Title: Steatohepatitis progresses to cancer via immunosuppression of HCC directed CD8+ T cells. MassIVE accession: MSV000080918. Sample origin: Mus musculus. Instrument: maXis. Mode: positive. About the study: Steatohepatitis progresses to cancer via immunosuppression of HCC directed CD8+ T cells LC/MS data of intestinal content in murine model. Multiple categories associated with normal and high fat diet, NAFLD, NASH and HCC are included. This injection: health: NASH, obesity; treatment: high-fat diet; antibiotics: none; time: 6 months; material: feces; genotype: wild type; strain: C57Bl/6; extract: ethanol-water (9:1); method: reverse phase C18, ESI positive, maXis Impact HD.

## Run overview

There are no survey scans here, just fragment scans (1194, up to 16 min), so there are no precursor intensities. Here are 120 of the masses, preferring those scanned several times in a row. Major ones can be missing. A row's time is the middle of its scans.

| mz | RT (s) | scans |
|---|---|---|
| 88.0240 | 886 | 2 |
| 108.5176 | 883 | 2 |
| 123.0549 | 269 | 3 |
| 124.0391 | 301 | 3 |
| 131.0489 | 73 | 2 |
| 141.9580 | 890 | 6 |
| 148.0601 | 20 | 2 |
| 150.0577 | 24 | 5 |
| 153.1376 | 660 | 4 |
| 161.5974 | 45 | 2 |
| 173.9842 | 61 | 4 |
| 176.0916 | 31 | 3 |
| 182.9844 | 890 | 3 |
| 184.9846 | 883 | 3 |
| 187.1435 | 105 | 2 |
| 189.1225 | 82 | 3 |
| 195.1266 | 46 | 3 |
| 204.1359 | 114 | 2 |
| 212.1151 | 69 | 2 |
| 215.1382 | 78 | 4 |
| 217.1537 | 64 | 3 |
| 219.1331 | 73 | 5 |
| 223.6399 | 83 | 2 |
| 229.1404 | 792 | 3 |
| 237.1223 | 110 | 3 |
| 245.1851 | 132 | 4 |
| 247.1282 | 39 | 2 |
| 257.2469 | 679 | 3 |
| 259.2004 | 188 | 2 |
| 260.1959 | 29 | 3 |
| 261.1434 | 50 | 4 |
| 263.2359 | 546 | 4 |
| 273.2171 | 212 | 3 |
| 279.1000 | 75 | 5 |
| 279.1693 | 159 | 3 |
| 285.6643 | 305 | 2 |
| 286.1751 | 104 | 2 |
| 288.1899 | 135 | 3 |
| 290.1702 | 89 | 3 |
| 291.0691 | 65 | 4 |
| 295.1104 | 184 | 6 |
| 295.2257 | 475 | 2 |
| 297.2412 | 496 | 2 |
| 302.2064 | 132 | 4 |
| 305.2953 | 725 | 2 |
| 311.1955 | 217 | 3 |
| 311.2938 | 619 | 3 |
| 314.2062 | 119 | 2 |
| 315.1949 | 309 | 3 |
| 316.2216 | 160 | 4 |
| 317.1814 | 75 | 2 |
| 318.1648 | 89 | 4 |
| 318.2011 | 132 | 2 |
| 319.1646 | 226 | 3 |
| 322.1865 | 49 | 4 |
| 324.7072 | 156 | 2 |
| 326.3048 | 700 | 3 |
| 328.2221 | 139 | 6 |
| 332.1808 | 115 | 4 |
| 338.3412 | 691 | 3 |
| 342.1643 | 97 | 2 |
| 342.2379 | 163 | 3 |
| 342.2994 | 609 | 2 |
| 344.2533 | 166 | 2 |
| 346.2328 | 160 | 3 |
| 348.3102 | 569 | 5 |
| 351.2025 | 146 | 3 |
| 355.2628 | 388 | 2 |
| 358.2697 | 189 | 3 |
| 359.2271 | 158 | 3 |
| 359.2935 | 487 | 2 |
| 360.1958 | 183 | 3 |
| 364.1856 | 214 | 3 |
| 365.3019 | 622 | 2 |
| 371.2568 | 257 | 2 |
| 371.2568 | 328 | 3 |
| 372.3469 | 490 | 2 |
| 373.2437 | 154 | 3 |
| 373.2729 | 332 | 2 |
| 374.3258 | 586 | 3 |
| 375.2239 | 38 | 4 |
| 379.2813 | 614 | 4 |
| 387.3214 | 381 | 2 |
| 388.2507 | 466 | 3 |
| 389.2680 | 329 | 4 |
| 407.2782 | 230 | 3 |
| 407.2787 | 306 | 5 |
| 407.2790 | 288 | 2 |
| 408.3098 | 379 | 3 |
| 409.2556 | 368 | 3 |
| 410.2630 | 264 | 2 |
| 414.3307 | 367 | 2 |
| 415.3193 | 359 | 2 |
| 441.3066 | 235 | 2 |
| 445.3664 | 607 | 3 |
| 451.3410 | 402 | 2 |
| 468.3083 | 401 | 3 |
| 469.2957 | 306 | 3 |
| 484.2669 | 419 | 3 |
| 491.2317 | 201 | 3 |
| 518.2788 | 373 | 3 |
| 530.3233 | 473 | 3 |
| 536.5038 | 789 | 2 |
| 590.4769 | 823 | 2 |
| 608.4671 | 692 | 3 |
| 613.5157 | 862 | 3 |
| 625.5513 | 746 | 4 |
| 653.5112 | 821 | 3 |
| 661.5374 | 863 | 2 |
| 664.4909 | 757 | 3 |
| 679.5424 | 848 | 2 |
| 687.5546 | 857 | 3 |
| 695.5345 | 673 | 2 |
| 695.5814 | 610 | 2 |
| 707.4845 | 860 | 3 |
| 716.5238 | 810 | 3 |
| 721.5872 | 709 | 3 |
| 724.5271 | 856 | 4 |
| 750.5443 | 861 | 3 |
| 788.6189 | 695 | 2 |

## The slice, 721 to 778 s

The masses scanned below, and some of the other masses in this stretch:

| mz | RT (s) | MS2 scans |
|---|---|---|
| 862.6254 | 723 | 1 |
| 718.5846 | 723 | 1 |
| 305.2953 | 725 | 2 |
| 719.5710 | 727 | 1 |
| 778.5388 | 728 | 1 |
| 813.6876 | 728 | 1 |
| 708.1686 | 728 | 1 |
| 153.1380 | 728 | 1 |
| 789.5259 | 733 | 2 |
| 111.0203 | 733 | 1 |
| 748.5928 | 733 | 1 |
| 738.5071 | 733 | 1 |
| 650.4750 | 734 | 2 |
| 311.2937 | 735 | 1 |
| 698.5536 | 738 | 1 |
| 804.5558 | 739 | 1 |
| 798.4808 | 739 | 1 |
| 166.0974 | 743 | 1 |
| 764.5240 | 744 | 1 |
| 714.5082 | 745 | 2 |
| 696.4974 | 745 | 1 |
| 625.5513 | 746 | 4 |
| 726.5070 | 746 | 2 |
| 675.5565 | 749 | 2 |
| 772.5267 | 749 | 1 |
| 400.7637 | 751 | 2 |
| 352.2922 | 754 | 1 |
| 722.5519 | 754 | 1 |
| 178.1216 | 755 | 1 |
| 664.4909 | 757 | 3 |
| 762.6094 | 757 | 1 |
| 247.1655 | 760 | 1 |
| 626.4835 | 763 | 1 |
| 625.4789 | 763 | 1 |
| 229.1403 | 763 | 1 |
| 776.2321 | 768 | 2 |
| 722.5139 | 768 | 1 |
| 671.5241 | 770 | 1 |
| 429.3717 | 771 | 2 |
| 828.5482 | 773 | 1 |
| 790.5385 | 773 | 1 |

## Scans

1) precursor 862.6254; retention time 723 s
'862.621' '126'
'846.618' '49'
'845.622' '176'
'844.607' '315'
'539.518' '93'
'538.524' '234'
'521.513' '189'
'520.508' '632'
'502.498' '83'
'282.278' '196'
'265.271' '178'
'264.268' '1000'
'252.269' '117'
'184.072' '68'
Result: Tentatively the lipid Hex2Cer 34:1;O2 (C46H87NO13, [M+H]+). (p = 0.69).
Peaks:
  862.621 = C46H88NO13+ precursor
  845.622 = C46H87NO12+•
  520.508 = C34H66NO2+
  502.498 = C34H64NO+
  282.278 = C18H36NO+
  264.268 = C18H34N+
  252.269 = C17H34N+

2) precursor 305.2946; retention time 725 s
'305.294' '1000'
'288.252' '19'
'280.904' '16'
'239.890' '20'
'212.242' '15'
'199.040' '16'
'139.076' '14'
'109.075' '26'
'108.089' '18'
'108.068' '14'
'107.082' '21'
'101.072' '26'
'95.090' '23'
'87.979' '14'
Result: Ion formula probably C20H37N2+. A better scan would help confirm this.

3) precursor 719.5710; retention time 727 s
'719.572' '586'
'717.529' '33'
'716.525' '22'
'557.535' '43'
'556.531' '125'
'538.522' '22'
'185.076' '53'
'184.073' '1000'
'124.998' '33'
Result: Likely formula C39H79N2O7P ([M+H]+, ion C39H80N2O7P+). (p = 0.89).
Peaks:
  719.572 = C39H80N2O7P+ precursor
  184.073 = C5H15NO4P+

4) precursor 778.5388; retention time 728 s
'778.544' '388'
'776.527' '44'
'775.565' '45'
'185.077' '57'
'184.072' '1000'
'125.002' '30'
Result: phosphatidylcholine; PC 36:6; C44H76NO8P; [M+H]+.
Peaks:
  778.544 = C44H77NO8P+ precursor
  184.072 = C5H15NO4P+

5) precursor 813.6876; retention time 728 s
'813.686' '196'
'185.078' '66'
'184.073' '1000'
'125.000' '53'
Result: Likely formula C47H93N2O6P ([M+H]+, ion C47H94N2O6P+). (p = 0.95). Likely class: Sphingolipids.
Peaks:
  813.686 = C47H94N2O6P+ precursor
  184.073 = C5H15NO4P+
  125.000 = C2H6O4P+

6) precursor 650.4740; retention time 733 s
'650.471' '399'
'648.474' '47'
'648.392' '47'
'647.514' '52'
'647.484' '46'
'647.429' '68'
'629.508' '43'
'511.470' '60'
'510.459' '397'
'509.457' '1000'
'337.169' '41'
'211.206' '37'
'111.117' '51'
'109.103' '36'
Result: [M+H]+ of PE 29:0, C34H68NO8P (rule-based lipid annotation). Only the total of carbons and double bonds is known.
Peaks:
  650.471 = C34H69NO8P+ precursor
  511.470 = C32H63O4+
  509.457 = C32H61O4+
  111.117 = C8H15+

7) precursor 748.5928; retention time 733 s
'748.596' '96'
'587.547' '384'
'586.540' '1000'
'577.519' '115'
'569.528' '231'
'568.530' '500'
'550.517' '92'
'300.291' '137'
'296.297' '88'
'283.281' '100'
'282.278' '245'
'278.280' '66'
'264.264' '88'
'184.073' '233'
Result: Likely formula C41H81NO10 ([M+H]+, ion C41H82NO10+). (p = 0.87).
Peaks:
  748.596 = C41H82NO10+ precursor
  586.540 = C35H72NO5+
  569.528 = C39H69O2+
  568.530 = C35H70NO4+
  550.517 = C35H68NO3+
  282.278 = C18H36NO+

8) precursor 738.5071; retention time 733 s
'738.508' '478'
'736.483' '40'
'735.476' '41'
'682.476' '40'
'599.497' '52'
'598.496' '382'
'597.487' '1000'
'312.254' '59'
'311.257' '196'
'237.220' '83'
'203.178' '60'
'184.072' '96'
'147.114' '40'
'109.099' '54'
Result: The ion is C41H73NO8P+. (p = 1.00). Likely class: Glycerophospholipids.
Peaks:
  738.508 = C41H73NO8P+ precursor
  682.476 = C38H69NO7P+ (loss of C3H4O)
  598.496 = C35H69NO4P+
  597.487 = C39H65O4+
  312.254 = C18H34NO3+
  311.257 = C19H35O3+
  237.220 = C16H29O+
  203.178 = C15H23+
  184.072 = C5H15NO4P+

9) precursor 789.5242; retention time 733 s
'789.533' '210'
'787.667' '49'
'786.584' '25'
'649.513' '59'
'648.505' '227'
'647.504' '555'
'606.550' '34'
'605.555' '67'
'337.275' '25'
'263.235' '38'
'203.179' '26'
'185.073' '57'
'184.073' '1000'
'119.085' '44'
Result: Ion formula probably C45H75NO8P+. What was isolated is the M+1 isotope of that ion. (p = 0.75)

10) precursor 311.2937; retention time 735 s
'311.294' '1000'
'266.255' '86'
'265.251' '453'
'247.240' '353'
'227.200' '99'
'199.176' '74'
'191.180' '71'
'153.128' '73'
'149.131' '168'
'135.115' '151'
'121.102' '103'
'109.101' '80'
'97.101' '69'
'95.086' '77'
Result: Likely formula C20H38O2 ([M+H]+, ion C20H39O2+). (p = 0.96). Likely class: Fatty Acyls.
Peaks:
  311.294 = C20H39O2+ precursor
  265.251 = C18H33O+ (loss of C2H6O)
  247.240 = C18H31+
  227.200 = C14H27O2+ (loss of C6H12)
  153.128 = C10H17O+
  121.102 = C9H13+
  109.101 = C8H13+
  97.101 = C7H13+
  95.086 = C7H11+

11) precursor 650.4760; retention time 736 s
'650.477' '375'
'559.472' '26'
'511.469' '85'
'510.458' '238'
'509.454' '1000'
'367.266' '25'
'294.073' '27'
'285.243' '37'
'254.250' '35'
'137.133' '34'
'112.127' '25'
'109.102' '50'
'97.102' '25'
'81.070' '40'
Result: PE 29:0, C34H68NO8P, [M+H]+; phosphatidylethanolamine by its class-specific fragments.
Peaks:
  650.477 = C34H69NO8P+ precursor
  511.469 = C32H63O4+
  509.454 = C32H61O4+
  109.102 = C8H13+
  81.070 = C6H9+

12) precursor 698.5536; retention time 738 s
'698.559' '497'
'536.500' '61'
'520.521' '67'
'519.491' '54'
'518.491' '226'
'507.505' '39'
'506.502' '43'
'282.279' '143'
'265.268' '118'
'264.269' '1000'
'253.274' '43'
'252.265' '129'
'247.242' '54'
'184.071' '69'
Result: Level 3: HexCer 18:1;O2/16:1 | C40H75NO8 | [M+H]+.
Peaks:
  698.559 = C40H76NO8+ precursor
  536.500 = C34H66NO3+
  519.491 = C38H63+
  518.491 = C34H64NO2+
  282.279 = C18H36NO+
  264.269 = C18H34N+
  247.242 = C18H31+

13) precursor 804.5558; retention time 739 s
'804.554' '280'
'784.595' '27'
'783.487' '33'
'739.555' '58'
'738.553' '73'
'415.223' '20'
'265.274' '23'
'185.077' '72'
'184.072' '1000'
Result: PC 38:7, C46H78NO8P, [M+H]+; phosphatidylcholine by its class-specific fragments. Only the total of carbons and double bonds is known.
Peaks:
  804.554 = C46H79NO8P+ precursor

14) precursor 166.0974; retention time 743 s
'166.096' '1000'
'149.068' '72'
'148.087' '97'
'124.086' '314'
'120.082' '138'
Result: Likely formula C8H11N3O ([M+H]+, ion C8H12N3O+). (p = 0.98).
Candidates for C8H11N3O [M+H]+, with the chance of each:
  N-(4,6-dimethylpyrimidin-2-yl)acetamide, CC(=O)Nc1nc(C)cc(C)n1: 0.10
  N-(2,4-diaminophenyl)acetamide, CC(=O)Nc1ccc(N)cc1N: 0.03
  other: 0.87
Peaks:
  166.096 = C8H12N3O+ precursor
  148.087 = C8H10N3+ (loss of H2O)
  124.086 = C6H10N3+ (loss of C2H2O)

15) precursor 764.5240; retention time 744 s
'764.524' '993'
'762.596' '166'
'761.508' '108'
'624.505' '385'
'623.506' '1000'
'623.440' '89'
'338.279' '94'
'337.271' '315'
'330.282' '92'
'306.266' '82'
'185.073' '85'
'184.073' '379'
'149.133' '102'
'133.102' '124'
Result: The ion is C43H75NO8P+.

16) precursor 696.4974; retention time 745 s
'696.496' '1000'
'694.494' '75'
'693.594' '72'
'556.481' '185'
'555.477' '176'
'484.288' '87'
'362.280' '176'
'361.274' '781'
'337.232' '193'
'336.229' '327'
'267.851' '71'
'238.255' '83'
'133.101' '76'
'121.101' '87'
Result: Likely formula C39H70NO7P ([M+H]+, ion C39H71NO7P+). (p = 0.74). Likely class: Glycerophospholipids.
Peaks:
  696.496 = C39H71NO7P+ precursor
  556.481 = C33H67NO3P+
  555.477 = C37H63O3+
  361.274 = C23H37O3+
  133.101 = C10H13+
  121.101 = C9H13+

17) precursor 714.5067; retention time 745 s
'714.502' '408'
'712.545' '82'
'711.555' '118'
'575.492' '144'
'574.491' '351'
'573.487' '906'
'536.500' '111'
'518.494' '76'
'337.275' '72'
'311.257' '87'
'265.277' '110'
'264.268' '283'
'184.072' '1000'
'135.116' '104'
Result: The ion is C39H73NO8P+. (p = 0.99). Likely class: Glycerophospholipids.
Peaks:
  714.502 = C39H73NO8P+ precursor
  573.487 = C37H65O4+
  536.500 = C34H66NO3+
  518.494 = C34H64NO2+
  311.257 = C19H35O3+
  264.268 = C18H34N+
  184.072 = C5H15NO4P+
  135.116 = C10H15+

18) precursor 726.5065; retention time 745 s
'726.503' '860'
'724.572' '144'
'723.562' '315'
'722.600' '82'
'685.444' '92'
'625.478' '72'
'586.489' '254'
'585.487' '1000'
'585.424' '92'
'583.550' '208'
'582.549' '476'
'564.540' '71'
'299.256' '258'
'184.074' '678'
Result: The ion is C40H73NO8P+. (p = 0.94).
Peaks:
  726.503 = C40H73NO8P+ precursor
  585.487 = C38H65O4+
  585.424 = C33H62O6P+
  299.256 = C18H35O3+
  184.074 = C5H15NO4P+

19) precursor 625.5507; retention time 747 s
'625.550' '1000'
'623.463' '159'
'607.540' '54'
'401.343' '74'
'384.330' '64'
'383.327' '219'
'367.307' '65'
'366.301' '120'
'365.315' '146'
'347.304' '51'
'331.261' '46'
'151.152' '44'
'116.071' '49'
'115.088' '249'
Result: The ion is C37H73N2O5+.

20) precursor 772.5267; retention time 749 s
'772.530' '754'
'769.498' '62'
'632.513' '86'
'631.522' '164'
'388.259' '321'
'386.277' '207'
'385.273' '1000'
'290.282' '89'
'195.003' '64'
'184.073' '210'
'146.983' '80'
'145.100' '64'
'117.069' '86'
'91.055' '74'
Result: Likely the lipid PE O-40:9 (C45H74NO7P, [M+H]+). (p = 0.74).
Peaks:
  772.530 = C45H75NO7P+ precursor
  632.513 = C39H71NO3P+
  631.522 = C40H72O3P+
  388.259 = C20H39NO4P+
  385.273 = C25H37O3+
  290.282 = C20H36N+
  184.073 = C5H15NO4P+
  117.069 = C9H9+

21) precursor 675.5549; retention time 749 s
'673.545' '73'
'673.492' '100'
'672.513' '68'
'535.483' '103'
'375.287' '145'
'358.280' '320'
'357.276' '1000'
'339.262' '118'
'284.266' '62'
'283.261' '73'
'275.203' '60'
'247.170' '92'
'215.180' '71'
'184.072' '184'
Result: Likely formula C42H74O6 ([M+H]+, ion C42H75O6+). (p = 0.78).
Peaks:
  375.287 = C24H39O3+
  357.276 = C24H37O2+
  215.180 = C16H23+

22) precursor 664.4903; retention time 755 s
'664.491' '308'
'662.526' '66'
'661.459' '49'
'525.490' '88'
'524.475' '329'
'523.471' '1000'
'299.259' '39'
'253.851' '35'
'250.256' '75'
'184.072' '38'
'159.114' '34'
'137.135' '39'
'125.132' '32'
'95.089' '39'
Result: Fragments are those of a phosphatidylethanolamine. Mass fits PE 30:0, C35H70NO8P, as [M+H]+.
Peaks:
  664.491 = C35H71NO8P+ precursor
  523.471 = C33H63O4+

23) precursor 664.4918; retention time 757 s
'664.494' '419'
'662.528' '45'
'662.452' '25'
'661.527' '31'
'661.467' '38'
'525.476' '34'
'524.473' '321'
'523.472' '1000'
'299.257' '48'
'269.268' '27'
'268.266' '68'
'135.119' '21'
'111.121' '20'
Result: phosphatidylethanolamine; PE 30:0; C35H70NO8P; [M+H]+.
Peaks:
  664.494 = C35H71NO8P+ precursor
  523.472 = C33H63O4+
  299.257 = C18H35O3+

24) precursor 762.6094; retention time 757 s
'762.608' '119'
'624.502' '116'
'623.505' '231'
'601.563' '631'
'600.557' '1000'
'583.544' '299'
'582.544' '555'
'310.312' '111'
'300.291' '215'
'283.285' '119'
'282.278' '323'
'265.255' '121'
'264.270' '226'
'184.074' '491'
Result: Precursor loses C6H10O5 to 600.557, C6H12O6 to 582.544. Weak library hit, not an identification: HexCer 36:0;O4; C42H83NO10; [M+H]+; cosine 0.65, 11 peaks.

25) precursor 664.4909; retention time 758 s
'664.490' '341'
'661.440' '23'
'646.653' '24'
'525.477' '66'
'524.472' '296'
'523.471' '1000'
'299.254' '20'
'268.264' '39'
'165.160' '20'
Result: Lipid: PE 30:0 (C35H70NO8P, [M+H]+). Sum composition; the individual chains are not resolved.
Peaks:
  664.490 = C35H71NO8P+ precursor
  523.471 = C33H63O4+

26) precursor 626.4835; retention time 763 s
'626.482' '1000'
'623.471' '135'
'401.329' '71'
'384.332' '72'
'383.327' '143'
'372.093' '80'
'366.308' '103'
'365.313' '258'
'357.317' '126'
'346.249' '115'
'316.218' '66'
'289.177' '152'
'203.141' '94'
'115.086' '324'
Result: Small ions: 115.086 C5H11N2O+.

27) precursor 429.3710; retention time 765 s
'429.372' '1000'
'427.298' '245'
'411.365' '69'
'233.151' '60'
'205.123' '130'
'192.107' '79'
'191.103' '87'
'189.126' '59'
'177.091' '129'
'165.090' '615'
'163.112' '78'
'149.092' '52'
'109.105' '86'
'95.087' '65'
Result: The ion is C29H49O2+. (p = 0.99).
Peaks:
  429.372 = C29H49O2+ precursor
  189.126 = C13H17O+
  177.091 = C11H13O2+
  165.090 = C10H13O2+
  163.112 = C11H15O+

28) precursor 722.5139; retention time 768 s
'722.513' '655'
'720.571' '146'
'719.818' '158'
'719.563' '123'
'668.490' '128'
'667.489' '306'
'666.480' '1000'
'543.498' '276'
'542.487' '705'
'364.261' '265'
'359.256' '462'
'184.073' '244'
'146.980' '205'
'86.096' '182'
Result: Ion formula probably C41H73NO7P+. A better scan would help confirm this. (p = 0.88).
Peaks:
  722.513 = C41H73NO7P+ precursor
  667.489 = C38H70NO6P+•
  666.480 = C38H69NO6P+ (loss of C3H4O)
  359.256 = C23H35O3+
  184.073 = C5H15NO4P+
  86.096 = C5H12N+

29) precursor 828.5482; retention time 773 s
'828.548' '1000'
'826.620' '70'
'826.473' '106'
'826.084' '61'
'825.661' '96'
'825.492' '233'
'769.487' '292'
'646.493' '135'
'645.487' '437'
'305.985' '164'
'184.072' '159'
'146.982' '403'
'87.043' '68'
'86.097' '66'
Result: Likely formula C46H80NO8P ([M+Na]+, ion C46H80NNaO8P+).

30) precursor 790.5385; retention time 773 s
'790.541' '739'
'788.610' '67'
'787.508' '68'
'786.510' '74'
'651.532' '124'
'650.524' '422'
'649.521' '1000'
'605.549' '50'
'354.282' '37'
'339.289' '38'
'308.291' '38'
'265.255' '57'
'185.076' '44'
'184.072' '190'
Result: The ion is C45H77NO8P+. (p = 0.97).
Peaks:
  790.541 = C45H77NO8P+ precursor
  651.532 = C43H71O4+
  649.521 = C39H72NO4P+•
  605.549 = C39H73O4+
  184.072 = C5H15NO4P+

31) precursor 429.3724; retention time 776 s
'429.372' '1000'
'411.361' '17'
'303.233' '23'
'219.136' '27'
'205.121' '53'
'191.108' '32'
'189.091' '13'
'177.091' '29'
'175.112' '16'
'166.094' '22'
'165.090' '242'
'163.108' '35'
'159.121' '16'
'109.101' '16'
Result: The ion is C29H49O2+. (p = 0.93).
Peaks:
  429.372 = C29H49O2+ precursor
  411.361 = C29H47O+ (loss of H2O)
  303.233 = C20H31O2+
  205.121 = C13H17O2+
  189.091 = C12H13O2+
  177.091 = C11H13O2+
  175.112 = C12H15O+
  165.090 = C10H13O2+
  109.101 = C8H13+

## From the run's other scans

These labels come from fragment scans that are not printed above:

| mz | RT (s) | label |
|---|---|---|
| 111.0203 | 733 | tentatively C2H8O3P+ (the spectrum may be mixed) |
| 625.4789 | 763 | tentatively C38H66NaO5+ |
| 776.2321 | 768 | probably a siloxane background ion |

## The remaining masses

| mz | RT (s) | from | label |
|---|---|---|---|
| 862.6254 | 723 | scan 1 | tentatively Hex2Cer 34:1;O2, C46H87NO13 [M+H]+ |
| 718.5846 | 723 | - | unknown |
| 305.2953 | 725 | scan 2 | tentatively C20H37N2+ |
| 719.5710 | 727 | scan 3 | probably C39H79N2O7P [M+H]+ |
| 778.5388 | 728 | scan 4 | PC 36:6, C44H76NO8P [M+H]+ |
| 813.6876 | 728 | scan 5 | probably C47H93N2O6P [M+H]+ |
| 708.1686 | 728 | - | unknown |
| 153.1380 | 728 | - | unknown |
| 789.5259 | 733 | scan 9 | perhaps an isotope peak of C45H75NO8P+ |
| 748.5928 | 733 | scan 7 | probably C41H81NO10 [M+H]+ |
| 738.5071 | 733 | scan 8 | C41H73NO8P+ |
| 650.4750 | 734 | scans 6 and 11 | PE 29:0, C34H68NO8P [M+H]+ |
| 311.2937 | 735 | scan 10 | probably C20H38O2 [M+H]+ |
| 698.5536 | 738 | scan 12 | HexCer 18:1;O2/16:1, C40H75NO8 [M+H]+ |
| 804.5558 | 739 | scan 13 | PC 38:7, C46H78NO8P [M+H]+ |
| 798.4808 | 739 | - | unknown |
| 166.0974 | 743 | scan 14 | probably C8H11N3O [M+H]+ |
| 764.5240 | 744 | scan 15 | probably C43H75NO8P+ |
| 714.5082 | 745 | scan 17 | C39H73NO8P+ |
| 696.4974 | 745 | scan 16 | probably C39H70NO7P [M+H]+ |
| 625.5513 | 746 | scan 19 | probably C37H73N2O5+ |
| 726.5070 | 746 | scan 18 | C40H73NO8P+ |
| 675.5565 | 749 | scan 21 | probably C42H74O6 [M+H]+ |
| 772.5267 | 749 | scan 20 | likely PE O-40:9, C45H74NO7P [M+H]+ |
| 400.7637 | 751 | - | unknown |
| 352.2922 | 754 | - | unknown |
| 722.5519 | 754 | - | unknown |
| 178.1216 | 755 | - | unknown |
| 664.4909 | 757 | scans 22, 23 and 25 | PE 30:0, C35H70NO8P [M+H]+ |
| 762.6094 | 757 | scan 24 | unknown |
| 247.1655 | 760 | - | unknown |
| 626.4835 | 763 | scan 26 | unknown |
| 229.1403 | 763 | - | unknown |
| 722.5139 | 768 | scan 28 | tentatively C41H73NO7P+ |
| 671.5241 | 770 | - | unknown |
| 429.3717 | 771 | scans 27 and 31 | C29H49O2+ |
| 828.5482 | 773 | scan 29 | probably C46H80NO8P [M+Na]+ |
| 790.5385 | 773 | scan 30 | C45H77NO8P+ |